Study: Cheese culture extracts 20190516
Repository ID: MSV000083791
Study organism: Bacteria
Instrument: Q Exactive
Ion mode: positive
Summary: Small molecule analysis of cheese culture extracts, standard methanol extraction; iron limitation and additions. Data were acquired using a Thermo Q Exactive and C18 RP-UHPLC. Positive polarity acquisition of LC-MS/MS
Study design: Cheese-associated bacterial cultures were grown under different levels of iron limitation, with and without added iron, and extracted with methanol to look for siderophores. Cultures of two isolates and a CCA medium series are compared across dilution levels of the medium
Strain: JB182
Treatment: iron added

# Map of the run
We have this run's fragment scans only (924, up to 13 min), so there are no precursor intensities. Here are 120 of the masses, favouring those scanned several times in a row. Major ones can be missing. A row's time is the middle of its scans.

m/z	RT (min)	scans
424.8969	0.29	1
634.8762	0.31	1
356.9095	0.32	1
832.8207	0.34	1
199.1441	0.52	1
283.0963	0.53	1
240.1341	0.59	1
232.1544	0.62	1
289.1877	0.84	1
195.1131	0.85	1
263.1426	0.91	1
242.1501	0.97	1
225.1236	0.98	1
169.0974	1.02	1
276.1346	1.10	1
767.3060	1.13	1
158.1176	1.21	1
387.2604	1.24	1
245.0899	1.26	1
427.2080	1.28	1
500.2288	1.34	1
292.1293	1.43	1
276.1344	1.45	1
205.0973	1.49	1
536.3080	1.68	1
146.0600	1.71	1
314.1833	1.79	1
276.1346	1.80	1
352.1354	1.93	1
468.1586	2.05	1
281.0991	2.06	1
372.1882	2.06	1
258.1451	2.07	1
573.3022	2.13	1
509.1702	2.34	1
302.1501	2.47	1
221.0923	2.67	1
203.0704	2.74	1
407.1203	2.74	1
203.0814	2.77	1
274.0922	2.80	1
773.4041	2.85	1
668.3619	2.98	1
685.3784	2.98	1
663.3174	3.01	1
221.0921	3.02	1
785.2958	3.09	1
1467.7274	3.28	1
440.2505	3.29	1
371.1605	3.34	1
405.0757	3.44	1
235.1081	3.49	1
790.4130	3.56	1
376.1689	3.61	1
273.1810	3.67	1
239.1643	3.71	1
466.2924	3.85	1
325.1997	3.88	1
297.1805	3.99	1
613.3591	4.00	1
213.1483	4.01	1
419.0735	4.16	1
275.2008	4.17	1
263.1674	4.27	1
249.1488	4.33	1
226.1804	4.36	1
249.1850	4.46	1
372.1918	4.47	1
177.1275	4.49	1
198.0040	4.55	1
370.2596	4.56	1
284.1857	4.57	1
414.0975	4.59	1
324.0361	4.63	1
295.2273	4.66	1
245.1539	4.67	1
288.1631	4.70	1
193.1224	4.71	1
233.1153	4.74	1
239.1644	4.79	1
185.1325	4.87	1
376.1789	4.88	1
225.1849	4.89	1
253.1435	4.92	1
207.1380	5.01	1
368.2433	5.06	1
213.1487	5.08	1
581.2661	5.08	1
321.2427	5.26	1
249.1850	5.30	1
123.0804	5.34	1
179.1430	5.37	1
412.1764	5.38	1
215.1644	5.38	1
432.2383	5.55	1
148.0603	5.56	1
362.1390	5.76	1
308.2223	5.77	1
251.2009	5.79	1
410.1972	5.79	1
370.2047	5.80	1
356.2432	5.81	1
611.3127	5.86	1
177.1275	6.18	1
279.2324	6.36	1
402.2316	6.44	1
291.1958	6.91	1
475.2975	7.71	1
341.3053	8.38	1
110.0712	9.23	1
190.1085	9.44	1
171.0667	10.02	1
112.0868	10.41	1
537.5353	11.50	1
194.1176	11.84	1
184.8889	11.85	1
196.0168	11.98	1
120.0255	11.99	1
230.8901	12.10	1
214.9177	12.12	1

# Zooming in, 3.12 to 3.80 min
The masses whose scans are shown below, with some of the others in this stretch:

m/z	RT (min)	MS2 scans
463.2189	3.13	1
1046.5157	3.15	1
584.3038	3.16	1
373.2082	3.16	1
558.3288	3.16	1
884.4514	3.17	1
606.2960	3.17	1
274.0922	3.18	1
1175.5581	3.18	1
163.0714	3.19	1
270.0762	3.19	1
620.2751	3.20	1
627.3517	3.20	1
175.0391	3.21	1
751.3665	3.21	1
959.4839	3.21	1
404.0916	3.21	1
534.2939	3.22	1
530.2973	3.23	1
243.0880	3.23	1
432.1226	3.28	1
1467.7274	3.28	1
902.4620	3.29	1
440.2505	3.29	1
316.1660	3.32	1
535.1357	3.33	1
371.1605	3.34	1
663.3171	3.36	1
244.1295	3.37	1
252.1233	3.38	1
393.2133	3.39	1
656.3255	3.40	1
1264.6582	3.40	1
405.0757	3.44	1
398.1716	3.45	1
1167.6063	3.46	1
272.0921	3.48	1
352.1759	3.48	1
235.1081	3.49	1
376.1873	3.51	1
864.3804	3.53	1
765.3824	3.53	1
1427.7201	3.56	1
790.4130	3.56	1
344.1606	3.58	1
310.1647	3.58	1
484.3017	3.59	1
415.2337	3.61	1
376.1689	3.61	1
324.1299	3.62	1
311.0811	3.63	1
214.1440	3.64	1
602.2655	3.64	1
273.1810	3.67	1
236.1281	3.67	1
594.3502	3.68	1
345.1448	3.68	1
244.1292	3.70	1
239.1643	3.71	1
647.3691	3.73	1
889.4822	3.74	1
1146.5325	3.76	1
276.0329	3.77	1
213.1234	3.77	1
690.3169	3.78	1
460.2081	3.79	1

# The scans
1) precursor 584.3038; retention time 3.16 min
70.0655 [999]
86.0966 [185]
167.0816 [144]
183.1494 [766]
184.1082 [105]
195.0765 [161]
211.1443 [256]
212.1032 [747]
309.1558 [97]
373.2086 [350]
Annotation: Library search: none. Tentative formulas, best first: C25H42N7O9+, score 0.35. Fragments with one fitting formula: 167.0816 C8H11N2O2+, 86.0966 C5H12N+, 70.0655 C4H8N+. Commonly read as 86.0966 (leucine or isoleucine immonium), 70.0655 (proline immonium), though other structures fit.

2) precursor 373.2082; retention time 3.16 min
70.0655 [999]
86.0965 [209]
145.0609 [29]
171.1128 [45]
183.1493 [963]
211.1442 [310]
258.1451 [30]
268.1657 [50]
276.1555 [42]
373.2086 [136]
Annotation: Assigned ions: 211.1442 C11H19N2O2+, 183.1493 C10H19N2O+, 70.0655 C4H8N+. Composition C16H29N4O6+; not identified further.

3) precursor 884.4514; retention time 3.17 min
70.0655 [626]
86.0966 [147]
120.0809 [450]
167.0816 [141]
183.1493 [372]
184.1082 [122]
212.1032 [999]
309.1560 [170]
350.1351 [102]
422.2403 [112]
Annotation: Tentative composition C42H62N9O12+. Another ion of the same compound would help confirm this.

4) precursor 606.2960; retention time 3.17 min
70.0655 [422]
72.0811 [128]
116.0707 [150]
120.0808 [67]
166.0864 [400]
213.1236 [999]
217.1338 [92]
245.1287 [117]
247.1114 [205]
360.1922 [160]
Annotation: Assigned product ions: 213.1236 C10H17N2O3+, 70.0655 C4H8N+. Likely formula C29H43N5O7S ([M+H]+, ion C29H44N5O7S+).

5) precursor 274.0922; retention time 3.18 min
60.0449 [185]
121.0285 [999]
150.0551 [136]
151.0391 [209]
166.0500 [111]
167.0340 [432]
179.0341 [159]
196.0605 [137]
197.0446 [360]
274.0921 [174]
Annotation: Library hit: N-acetylneuraminate; C11H19NO9; [M+H-2H2O]+; C(O)(C(O)CO)C1OC(O)(C(=O)O)CC(O)C1NC(C)=O.

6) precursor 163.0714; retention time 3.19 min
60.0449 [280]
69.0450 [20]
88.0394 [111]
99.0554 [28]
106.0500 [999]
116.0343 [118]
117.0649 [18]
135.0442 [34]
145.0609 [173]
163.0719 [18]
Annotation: [M+H]+ of C5H10N2O4; probably Glycyl-serine, NCC(=O)NC(CO)C(=O)O or a near isomer.

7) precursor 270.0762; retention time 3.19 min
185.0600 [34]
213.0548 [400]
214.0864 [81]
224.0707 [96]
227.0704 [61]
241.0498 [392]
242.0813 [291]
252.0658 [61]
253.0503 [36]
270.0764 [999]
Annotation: Assigned product ions: 252.0658 C15H10NO3+, 242.0813 C14H12NO3+, 241.0498 C14H9O4+, 224.0707 C14H10NO2+, 214.0864 C13H12NO2+, 213.0548 C13H9O3+. Composition C15H12NO4+; not identified further.

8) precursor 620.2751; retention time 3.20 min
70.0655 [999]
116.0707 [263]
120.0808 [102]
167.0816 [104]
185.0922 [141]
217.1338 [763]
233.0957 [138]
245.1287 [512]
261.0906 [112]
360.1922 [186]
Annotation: Assigned ions: 245.1287 C14H17N2O2+, 217.1338 C13H17N2O+, 185.0922 C8H13N2O3+, 167.0816 C8H11N2O2+, 116.0707 C5H10NO2+, 70.0655 C4H8N+. Likely formula C29H41N5O8S ([M+H]+, ion C29H42N5O8S+).
Structure candidates for C29H41N5O8S [M+H]+, most likely first: 23% CSCCC(NC(=O)C(N)CCC(=O)O)C(=O)N1CCCC1C(=O)NC(Cc1ccccc1)C(=O)N1CCCC1C(=O)O (in silico) | 77% not listed

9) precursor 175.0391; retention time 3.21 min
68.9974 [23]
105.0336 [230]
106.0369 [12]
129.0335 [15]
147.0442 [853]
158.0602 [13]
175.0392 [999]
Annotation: Fragments: 147.0442 C9H7O2+, 105.0336 C7H5O+. Composition C10H7O3+; not identified further.

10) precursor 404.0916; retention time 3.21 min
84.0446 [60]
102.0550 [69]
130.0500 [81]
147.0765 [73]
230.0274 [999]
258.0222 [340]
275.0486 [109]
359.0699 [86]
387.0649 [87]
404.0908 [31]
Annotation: Peaks explained: 387.0649 C18H15N2O6S+, 359.0699 C17H15N2O5S+, 275.0486 C13H11N2O3S+, 258.0222 C13H8NO3S+, 230.0274 C12H8NO2S+, 130.0500 C5H8NO3+. Formula C18H17N3O6S ([M+H]+), rings plus double bonds: 12. No structure assigned.

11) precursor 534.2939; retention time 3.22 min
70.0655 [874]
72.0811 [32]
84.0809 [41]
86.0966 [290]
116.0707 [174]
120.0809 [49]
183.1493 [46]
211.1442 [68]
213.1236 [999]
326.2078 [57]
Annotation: Fragment formulas: 326.2078 C16H28N3O4+, 213.1236 C10H17N2O3+, 211.1442 C11H19N2O2+, 116.0707 C5H10NO2+, 86.0966 C5H12N+, 70.0655 C4H8N+. Likely formula C26H39N5O7 ([M+H]+, ion C26H40N5O7+).

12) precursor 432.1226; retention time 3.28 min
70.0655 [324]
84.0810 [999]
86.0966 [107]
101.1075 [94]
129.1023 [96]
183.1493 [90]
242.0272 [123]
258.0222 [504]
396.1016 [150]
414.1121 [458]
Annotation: Peaks explained: 258.0222 C13H8NO3S+, 84.0810 C5H10N+. Tentative composition C20H22N3O6S+.

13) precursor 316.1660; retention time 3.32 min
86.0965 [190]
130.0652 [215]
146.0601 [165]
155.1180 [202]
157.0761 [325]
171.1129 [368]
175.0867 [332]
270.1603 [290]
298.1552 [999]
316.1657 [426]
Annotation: Assigned ions: 298.1552 C17H20N3O2+, 175.0867 C10H11N2O+, 171.1129 C8H15N2O2+. [M+H]+ of C17H21N3O3; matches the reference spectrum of CC(C)CC1NC(=O)C2CC3(O)c4ccccc4NC3N2C1=O. A positional isomer or stereoisomer could give the same spectrum.

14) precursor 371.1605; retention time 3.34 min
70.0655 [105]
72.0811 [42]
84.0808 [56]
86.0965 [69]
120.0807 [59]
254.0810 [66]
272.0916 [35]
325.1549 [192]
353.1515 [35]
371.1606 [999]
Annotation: Fragments: 325.1549 C19H21N2O3+, 254.0810 C15H12NO3+, 120.0807 C8H10N+, 86.0965 C5H12N+, 84.0808 C5H10N+, 70.0655 C4H8N+. Tentative composition C20H23N2O5+.

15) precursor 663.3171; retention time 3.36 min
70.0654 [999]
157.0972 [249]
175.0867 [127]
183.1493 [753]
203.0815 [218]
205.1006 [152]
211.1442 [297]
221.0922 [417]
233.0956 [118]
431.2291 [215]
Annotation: Likely formula C31H46N6O8S ([M+H]+, ion C31H47N6O8S+).

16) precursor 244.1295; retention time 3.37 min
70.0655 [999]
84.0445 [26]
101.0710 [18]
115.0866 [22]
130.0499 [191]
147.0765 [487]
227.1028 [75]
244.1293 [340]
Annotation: Fragments: 227.1028 C10H15N2O4+, 147.0765 C5H11N2O3+, 130.0499 C5H8NO3+, 70.0655 C4H8N+. Composition C10H18N3O4+; not identified further.

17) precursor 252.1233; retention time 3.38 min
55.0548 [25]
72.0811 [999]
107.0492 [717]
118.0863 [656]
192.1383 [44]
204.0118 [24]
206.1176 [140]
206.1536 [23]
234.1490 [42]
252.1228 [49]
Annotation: Assigned ions: 118.0863 C5H12NO2+, 107.0492 C7H7O+, 72.0811 C4H10N+. Likely formula C13H17NO4 ([M+H]+, ion C13H18NO4+).

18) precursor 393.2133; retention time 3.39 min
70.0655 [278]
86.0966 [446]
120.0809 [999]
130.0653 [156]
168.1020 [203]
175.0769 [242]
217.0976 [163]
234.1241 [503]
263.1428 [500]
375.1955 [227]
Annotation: Fragment formulas: 234.1241 C12H16N3O2+, 120.0809 C8H10N+, 86.0966 C5H12N+, 70.0655 C4H8N+. Tentatively Asn-Phe-Leu, CC(C)CC(NC(=O)C(Cc1ccccc1)NC(=O)C(N)CC(N)=O)C(=O)O or a related isomer (C19H28N4O5, [M+H]+). Class: Polypeptides.
Structure candidates for C19H28N4O5 [M+H]+, most likely first: 31% Asn-Phe-Leu, CC(C)CC(NC(=O)C(Cc1ccccc1)NC(=O)C(N)CC(N)=O)C(=O)O | 9% Asn-Phe-Ile, CCC(C)C(NC(=O)C(Cc1ccccc1)NC(=O)C(N)CC(N)=O)C(=O)O | 60% not listed

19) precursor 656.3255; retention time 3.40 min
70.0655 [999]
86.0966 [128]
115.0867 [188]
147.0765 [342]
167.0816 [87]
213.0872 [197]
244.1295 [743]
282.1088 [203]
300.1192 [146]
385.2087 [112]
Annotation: Assigned ions: 282.1088 C12H16N3O5+, 244.1295 C10H18N3O4+, 147.0765 C5H11N2O3+, 70.0655 C4H8N+. Likely formula C28H45N7O11 ([M+H]+, ion C28H46N7O11+).

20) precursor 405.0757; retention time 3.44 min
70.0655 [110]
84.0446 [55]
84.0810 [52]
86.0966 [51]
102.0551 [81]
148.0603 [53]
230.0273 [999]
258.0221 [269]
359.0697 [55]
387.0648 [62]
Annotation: Peaks explained: 258.0221 C13H8NO3S+, 230.0273 C12H8NO2S+, 70.0655 C4H8N+. Tentative composition C18H17N2O7S+.

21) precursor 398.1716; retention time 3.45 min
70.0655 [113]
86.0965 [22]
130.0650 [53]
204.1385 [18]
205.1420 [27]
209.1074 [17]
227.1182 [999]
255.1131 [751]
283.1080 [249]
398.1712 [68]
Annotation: Fragment formulas: 283.1080 C16H15N2O3+, 255.1131 C15H15N2O2+, 227.1182 C14H15N2O+. Likely formula C21H23N3O5 ([M+H]+, ion C21H24N3O5+).

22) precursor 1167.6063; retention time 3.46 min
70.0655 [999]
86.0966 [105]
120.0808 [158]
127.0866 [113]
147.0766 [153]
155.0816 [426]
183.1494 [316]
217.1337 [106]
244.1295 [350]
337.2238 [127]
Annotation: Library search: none. Formula: undetermined. Fragments with one fitting formula: 155.0816 C7H11N2O2+, 147.0766 C5H11N2O3+, 127.0866 C6H11N2O+, 120.0808 C8H10N+, 70.0655 C4H8N+. Commonly read as 120.0808 (phenylalanine immonium), 70.0655 (proline immonium), though other structures fit.

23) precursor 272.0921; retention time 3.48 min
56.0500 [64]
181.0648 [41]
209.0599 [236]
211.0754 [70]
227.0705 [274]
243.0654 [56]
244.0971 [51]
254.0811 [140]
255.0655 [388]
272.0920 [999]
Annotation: Assigned product ions: 255.0655 C15H11O4+, 254.0811 C15H12NO3+, 227.0705 C14H11O3+, 211.0754 C14H11O2+, 209.0599 C14H9O2+, 56.0500 C3H6N+. Composition C15H14NO4+; not identified further.

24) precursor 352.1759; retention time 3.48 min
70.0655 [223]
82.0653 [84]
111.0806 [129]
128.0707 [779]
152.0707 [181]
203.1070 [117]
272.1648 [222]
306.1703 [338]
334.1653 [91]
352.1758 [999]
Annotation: Peaks explained: 306.1703 C17H24NO4+, 128.0707 C6H10NO2+, 70.0655 C4H8N+. Tentative composition C18H26NO6+.

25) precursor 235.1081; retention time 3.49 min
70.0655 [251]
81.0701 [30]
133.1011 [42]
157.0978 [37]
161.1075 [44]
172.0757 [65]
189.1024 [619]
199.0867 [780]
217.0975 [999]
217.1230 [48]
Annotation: Assigned ions: 217.0975 C12H13N2O2+, 199.0867 C12H11N2O+, 189.1024 C11H13N2O+. Likely formula C12H14N2O3 ([M+H]+, ion C12H15N2O3+).
Structure candidates for C12H14N2O3 [M+H]+, most likely first: 7% 2-[(2-oxopiperidin-3-yl)amino]benzoic acid, O=C(O)c1ccccc1NC1CCCNC1=O | 3% Kleboxymycin, O=C1c2cccc(O)c2NC(O)C2CCCN12 | 90% not listed

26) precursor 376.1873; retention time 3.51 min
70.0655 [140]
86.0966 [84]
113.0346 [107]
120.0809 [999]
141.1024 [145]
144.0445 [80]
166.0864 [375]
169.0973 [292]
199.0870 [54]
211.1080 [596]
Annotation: Assigned ions: 211.1080 C10H15N2O3+, 169.0973 C8H13N2O2+, 166.0864 C9H12NO2+, 141.1024 C7H13N2O+, 120.0809 C8H10N+, 70.0655 C4H8N+. Likely formula C19H25N3O5 ([M+H]+, ion C19H26N3O5+). Class: Carboxylic acids and derivatives.
Structure candidates for C19H25N3O5 [M+H]+, most likely first: 22% CC(C)CC1NC(=O)C(CC(=O)NC(Cc2ccccc2)C(=O)O)NC1=O (in silico) | 78% not listed

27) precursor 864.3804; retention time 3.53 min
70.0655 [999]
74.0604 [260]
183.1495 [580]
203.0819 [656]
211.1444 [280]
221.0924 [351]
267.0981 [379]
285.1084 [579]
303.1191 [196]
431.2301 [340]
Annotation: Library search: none. Formula: undetermined. Fragments with one fitting formula: 74.0604 C3H8NO+, 70.0655 C4H8N+. Commonly read as 70.0655 (proline immonium), though other structures fit.

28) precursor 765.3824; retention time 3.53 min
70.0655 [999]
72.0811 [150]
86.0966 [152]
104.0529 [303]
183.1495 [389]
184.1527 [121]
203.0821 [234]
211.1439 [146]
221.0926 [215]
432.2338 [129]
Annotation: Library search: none. Formula: undetermined. Fragments with one fitting formula: 86.0966 C5H12N+, 72.0811 C4H10N+, 70.0655 C4H8N+. Commonly read as 86.0966 (leucine or isoleucine immonium), 70.0655 (proline immonium), though other structures fit.

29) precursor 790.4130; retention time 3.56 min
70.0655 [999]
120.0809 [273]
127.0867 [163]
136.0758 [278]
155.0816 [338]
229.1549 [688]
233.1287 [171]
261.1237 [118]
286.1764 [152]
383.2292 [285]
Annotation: Peaks explained: 233.1287 C13H17N2O2+, 229.1549 C11H21N2O3+, 155.0816 C7H11N2O2+, 136.0758 C8H10NO+, 120.0809 C8H10N+, 70.0655 C4H8N+. Tentatively CCC(C)C(NC(=O)C1CCCN1C(=O)CNC(=O)C1CCCN1C(=O)C(Cc1ccccc1)NC(=O)C1CCCN1C(=O)C(N)Cc1ccc(O)cc1)C(=O)O or a related isomer (C41H55N7O9, [M+H]+).

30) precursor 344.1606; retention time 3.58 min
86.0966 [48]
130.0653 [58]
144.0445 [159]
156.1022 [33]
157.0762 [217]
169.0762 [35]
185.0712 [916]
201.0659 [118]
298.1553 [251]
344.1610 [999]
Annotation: Peaks explained: 298.1553 C17H20N3O2+, 201.0659 C11H9N2O2+, 185.0712 C11H9N2O+, 157.0762 C10H9N2+, 144.0445 C9H6NO+, 130.0653 C9H8N+. Composition C18H22N3O4+; not identified further.

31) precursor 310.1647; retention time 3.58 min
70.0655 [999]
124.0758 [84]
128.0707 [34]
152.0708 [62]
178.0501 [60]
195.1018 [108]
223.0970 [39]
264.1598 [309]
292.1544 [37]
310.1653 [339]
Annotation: Composition C16H24NO5+; not identified further.

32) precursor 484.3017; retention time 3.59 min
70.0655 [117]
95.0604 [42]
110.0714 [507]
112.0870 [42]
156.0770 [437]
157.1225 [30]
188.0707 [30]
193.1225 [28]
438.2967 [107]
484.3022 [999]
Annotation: Fragment formulas: 438.2967 C23H40N3O5+, 156.0770 C6H10N3O2+, 110.0714 C5H8N3+, 95.0604 C5H7N2+. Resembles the [M+H]+ spectrum of a known compound (CCCCCCCCCCCC(=O)NC(Cc1c[nH]cn1)C(=O)O, m/z 338.2438); the precursor differs by +C6H10O4. Likely C24H41N3O7, observed as [M+H]+. The link is tentative.

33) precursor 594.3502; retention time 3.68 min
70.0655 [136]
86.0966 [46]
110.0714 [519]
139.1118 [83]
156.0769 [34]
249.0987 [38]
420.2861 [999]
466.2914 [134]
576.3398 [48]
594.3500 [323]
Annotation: Assigned product ions: 420.2861 C23H38N3O4+, 110.0714 C5H8N3+. Likely formula C29H47N5O8 ([M+H]+, ion C29H48N5O8+).

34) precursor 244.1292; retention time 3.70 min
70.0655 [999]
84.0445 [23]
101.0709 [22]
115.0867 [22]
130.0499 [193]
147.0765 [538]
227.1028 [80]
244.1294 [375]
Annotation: Assigned ions: 227.1028 C10H15N2O4+, 147.0765 C5H11N2O3+, 130.0499 C5H8NO3+, 70.0655 C4H8N+. [M+H]+ of C10H17N3O4; probably Pro-Gln, NC(=O)CCC(NC(=O)C1CCCN1)C(=O)O or a near isomer.

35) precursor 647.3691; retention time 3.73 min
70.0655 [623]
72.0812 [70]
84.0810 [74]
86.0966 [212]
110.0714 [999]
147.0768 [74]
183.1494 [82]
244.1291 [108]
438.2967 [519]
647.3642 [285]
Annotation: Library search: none. Formula: undetermined. Fragments with one fitting formula: 147.0768 C5H11N2O3+, 110.0714 C5H8N3+, 86.0966 C5H12N+, 84.0810 C5H10N+, 70.0655 C4H8N+. Commonly read as 110.0714 (histidine immonium), 86.0966 (leucine or isoleucine immonium), 70.0655 (proline immonium), though other structures fit.

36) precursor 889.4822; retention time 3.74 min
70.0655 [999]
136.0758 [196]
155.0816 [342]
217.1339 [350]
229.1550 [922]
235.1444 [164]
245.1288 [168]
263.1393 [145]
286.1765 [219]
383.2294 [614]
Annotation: Assigned ions: 229.1550 C11H21N2O3+, 217.1339 C13H17N2O+, 70.0655 C4H8N+. Tentatively CCC(C)C(NC(=O)C1CCCN1C(=O)CNC(=O)C1CCCN1C(=O)C(Cc1ccccc1)NC(=O)C1CCCN1C(=O)C(Cc1ccc(O)cc1)NC(=O)C(N)C(C)C)C(=O)O or a related isomer (C46H64N8O10, [M+H]+).
Structure candidates for C46H64N8O10 [M+H]+, most likely first: 23% CCC(C)C(NC(=O)C1CCCN1C(=O)CNC(=O)C1CCCN1C(=O)C(Cc1ccccc1)NC(=O)C1CCCN1C(=O)C(Cc1ccc(O)cc1)NC(=O)C(N)C(C)C)C(=O)O | 3% CCC(C)C(NC(=O)C1CCCN1C(=O)CNC(=O)C1CCCN1C(=O)C(Cc1ccccc1)NC(=O)C1CCCN1C(=O)C(NC(=O)C(N)Cc1ccc(O)cc1)C(C)C)C(=O)O (in silico) | 74% not listed

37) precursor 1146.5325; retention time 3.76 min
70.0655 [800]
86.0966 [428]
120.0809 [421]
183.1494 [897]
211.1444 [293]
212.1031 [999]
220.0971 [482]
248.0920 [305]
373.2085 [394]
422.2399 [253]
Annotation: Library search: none. Formula: undetermined. Fragments with one fitting formula: 120.0809 C8H10N+, 86.0966 C5H12N+, 70.0655 C4H8N+. Commonly read as 120.0809 (phenylalanine immonium), 86.0966 (leucine or isoleucine immonium), 70.0655 (proline immonium), though other structures fit.

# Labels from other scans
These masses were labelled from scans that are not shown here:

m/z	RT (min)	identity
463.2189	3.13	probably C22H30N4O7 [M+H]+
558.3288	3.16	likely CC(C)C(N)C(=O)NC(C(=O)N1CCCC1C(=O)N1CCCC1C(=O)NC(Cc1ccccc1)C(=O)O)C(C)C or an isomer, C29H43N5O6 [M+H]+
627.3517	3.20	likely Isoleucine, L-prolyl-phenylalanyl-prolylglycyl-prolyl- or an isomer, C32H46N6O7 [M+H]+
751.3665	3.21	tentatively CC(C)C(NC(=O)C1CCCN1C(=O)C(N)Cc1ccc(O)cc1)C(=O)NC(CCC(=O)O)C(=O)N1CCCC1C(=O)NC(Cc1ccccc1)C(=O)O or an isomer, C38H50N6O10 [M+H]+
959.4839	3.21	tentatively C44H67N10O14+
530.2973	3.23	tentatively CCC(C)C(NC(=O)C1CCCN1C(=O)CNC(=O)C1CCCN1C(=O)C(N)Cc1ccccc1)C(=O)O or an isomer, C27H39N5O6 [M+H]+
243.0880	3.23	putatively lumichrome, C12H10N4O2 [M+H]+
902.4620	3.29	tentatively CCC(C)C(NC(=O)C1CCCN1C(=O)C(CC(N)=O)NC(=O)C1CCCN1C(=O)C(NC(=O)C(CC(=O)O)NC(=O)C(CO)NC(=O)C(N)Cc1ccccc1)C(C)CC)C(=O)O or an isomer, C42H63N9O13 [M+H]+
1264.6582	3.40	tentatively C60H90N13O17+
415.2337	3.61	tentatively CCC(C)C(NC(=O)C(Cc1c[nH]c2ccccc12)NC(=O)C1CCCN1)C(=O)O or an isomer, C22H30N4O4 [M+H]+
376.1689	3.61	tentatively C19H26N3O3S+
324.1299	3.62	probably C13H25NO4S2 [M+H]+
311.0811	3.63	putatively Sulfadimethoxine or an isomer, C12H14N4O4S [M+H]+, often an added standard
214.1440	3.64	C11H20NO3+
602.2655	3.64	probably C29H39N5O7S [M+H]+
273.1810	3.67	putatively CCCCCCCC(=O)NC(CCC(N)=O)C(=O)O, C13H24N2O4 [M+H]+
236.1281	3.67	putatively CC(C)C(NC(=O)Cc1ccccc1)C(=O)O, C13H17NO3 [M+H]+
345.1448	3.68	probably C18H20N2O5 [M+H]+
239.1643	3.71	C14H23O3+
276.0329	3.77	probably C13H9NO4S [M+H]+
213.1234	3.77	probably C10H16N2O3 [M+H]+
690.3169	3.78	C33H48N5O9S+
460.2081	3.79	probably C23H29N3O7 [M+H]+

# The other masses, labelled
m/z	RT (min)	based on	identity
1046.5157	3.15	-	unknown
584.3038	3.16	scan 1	unknown
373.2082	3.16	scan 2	C16H29N4O6+
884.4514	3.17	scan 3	tentatively C42H62N9O12+
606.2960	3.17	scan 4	probably C29H43N5O7S [M+H]+
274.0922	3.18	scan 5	putatively N-acetylneuraminate, C11H19NO9 [M+H-2H2O]+
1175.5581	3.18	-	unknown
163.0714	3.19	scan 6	likely Glycyl-serine or an isomer, C5H10N2O4 [M+H]+
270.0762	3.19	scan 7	C15H12NO4+
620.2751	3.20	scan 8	probably C29H41N5O8S [M+H]+
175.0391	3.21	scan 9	C10H7O3+
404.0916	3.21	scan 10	probably C18H17N3O6S [M+H]+
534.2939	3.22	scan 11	probably C26H39N5O7 [M+H]+
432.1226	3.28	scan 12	tentatively C20H22N3O6S+
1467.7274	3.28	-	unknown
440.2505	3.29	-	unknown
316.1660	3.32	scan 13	putatively CC(C)CC1NC(=O)C2CC3(O)c4ccccc4NC3N2C1=O or an isomer, C17H21N3O3 [M+H]+
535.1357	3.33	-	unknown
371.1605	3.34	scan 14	tentatively C20H23N2O5+
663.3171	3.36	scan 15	probably C31H46N6O8S [M+H]+
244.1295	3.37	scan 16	C10H18N3O4+
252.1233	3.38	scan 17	probably C13H17NO4 [M+H]+
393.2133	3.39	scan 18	tentatively Asn-Phe-Leu or an isomer, C19H28N4O5 [M+H]+
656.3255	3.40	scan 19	probably C28H45N7O11 [M+H]+
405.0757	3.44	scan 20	tentatively C18H17N2O7S+
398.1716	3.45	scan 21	probably C21H23N3O5 [M+H]+
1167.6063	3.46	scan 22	unknown
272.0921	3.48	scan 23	C15H14NO4+
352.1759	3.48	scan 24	tentatively C18H26NO6+
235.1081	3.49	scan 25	probably C12H14N2O3 [M+H]+
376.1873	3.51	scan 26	probably C19H25N3O5 [M+H]+
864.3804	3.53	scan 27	unknown
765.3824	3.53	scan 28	unknown
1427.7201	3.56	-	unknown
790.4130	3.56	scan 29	tentatively CCC(C)C(NC(=O)C1CCCN1C(=O)CNC(=O)C1CCCN1C(=O)C(Cc1ccccc1)NC(=O)C1CCCN1C(=O)C(N)Cc1ccc(O)cc1)C(=O)O or an isomer, C41H55N7O9 [M+H]+
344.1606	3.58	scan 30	C18H22N3O4+
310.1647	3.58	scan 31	C16H24NO5+
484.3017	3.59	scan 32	probably C24H41N3O7 [M+H]+
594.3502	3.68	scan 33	probably C29H47N5O8 [M+H]+
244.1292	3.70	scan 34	likely Pro-Gln or an isomer, C10H17N3O4 [M+H]+
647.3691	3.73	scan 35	unknown
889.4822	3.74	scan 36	tentatively CCC(C)C(NC(=O)C1CCCN1C(=O)CNC(=O)C1CCCN1C(=O)C(Cc1ccccc1)NC(=O)C1CCCN1C(=O)C(Cc1ccc(O)cc1)NC(=O)C(N)C(C)C)C(=O)O or an isomer, C46H64N8O10 [M+H]+
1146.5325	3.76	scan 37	unknown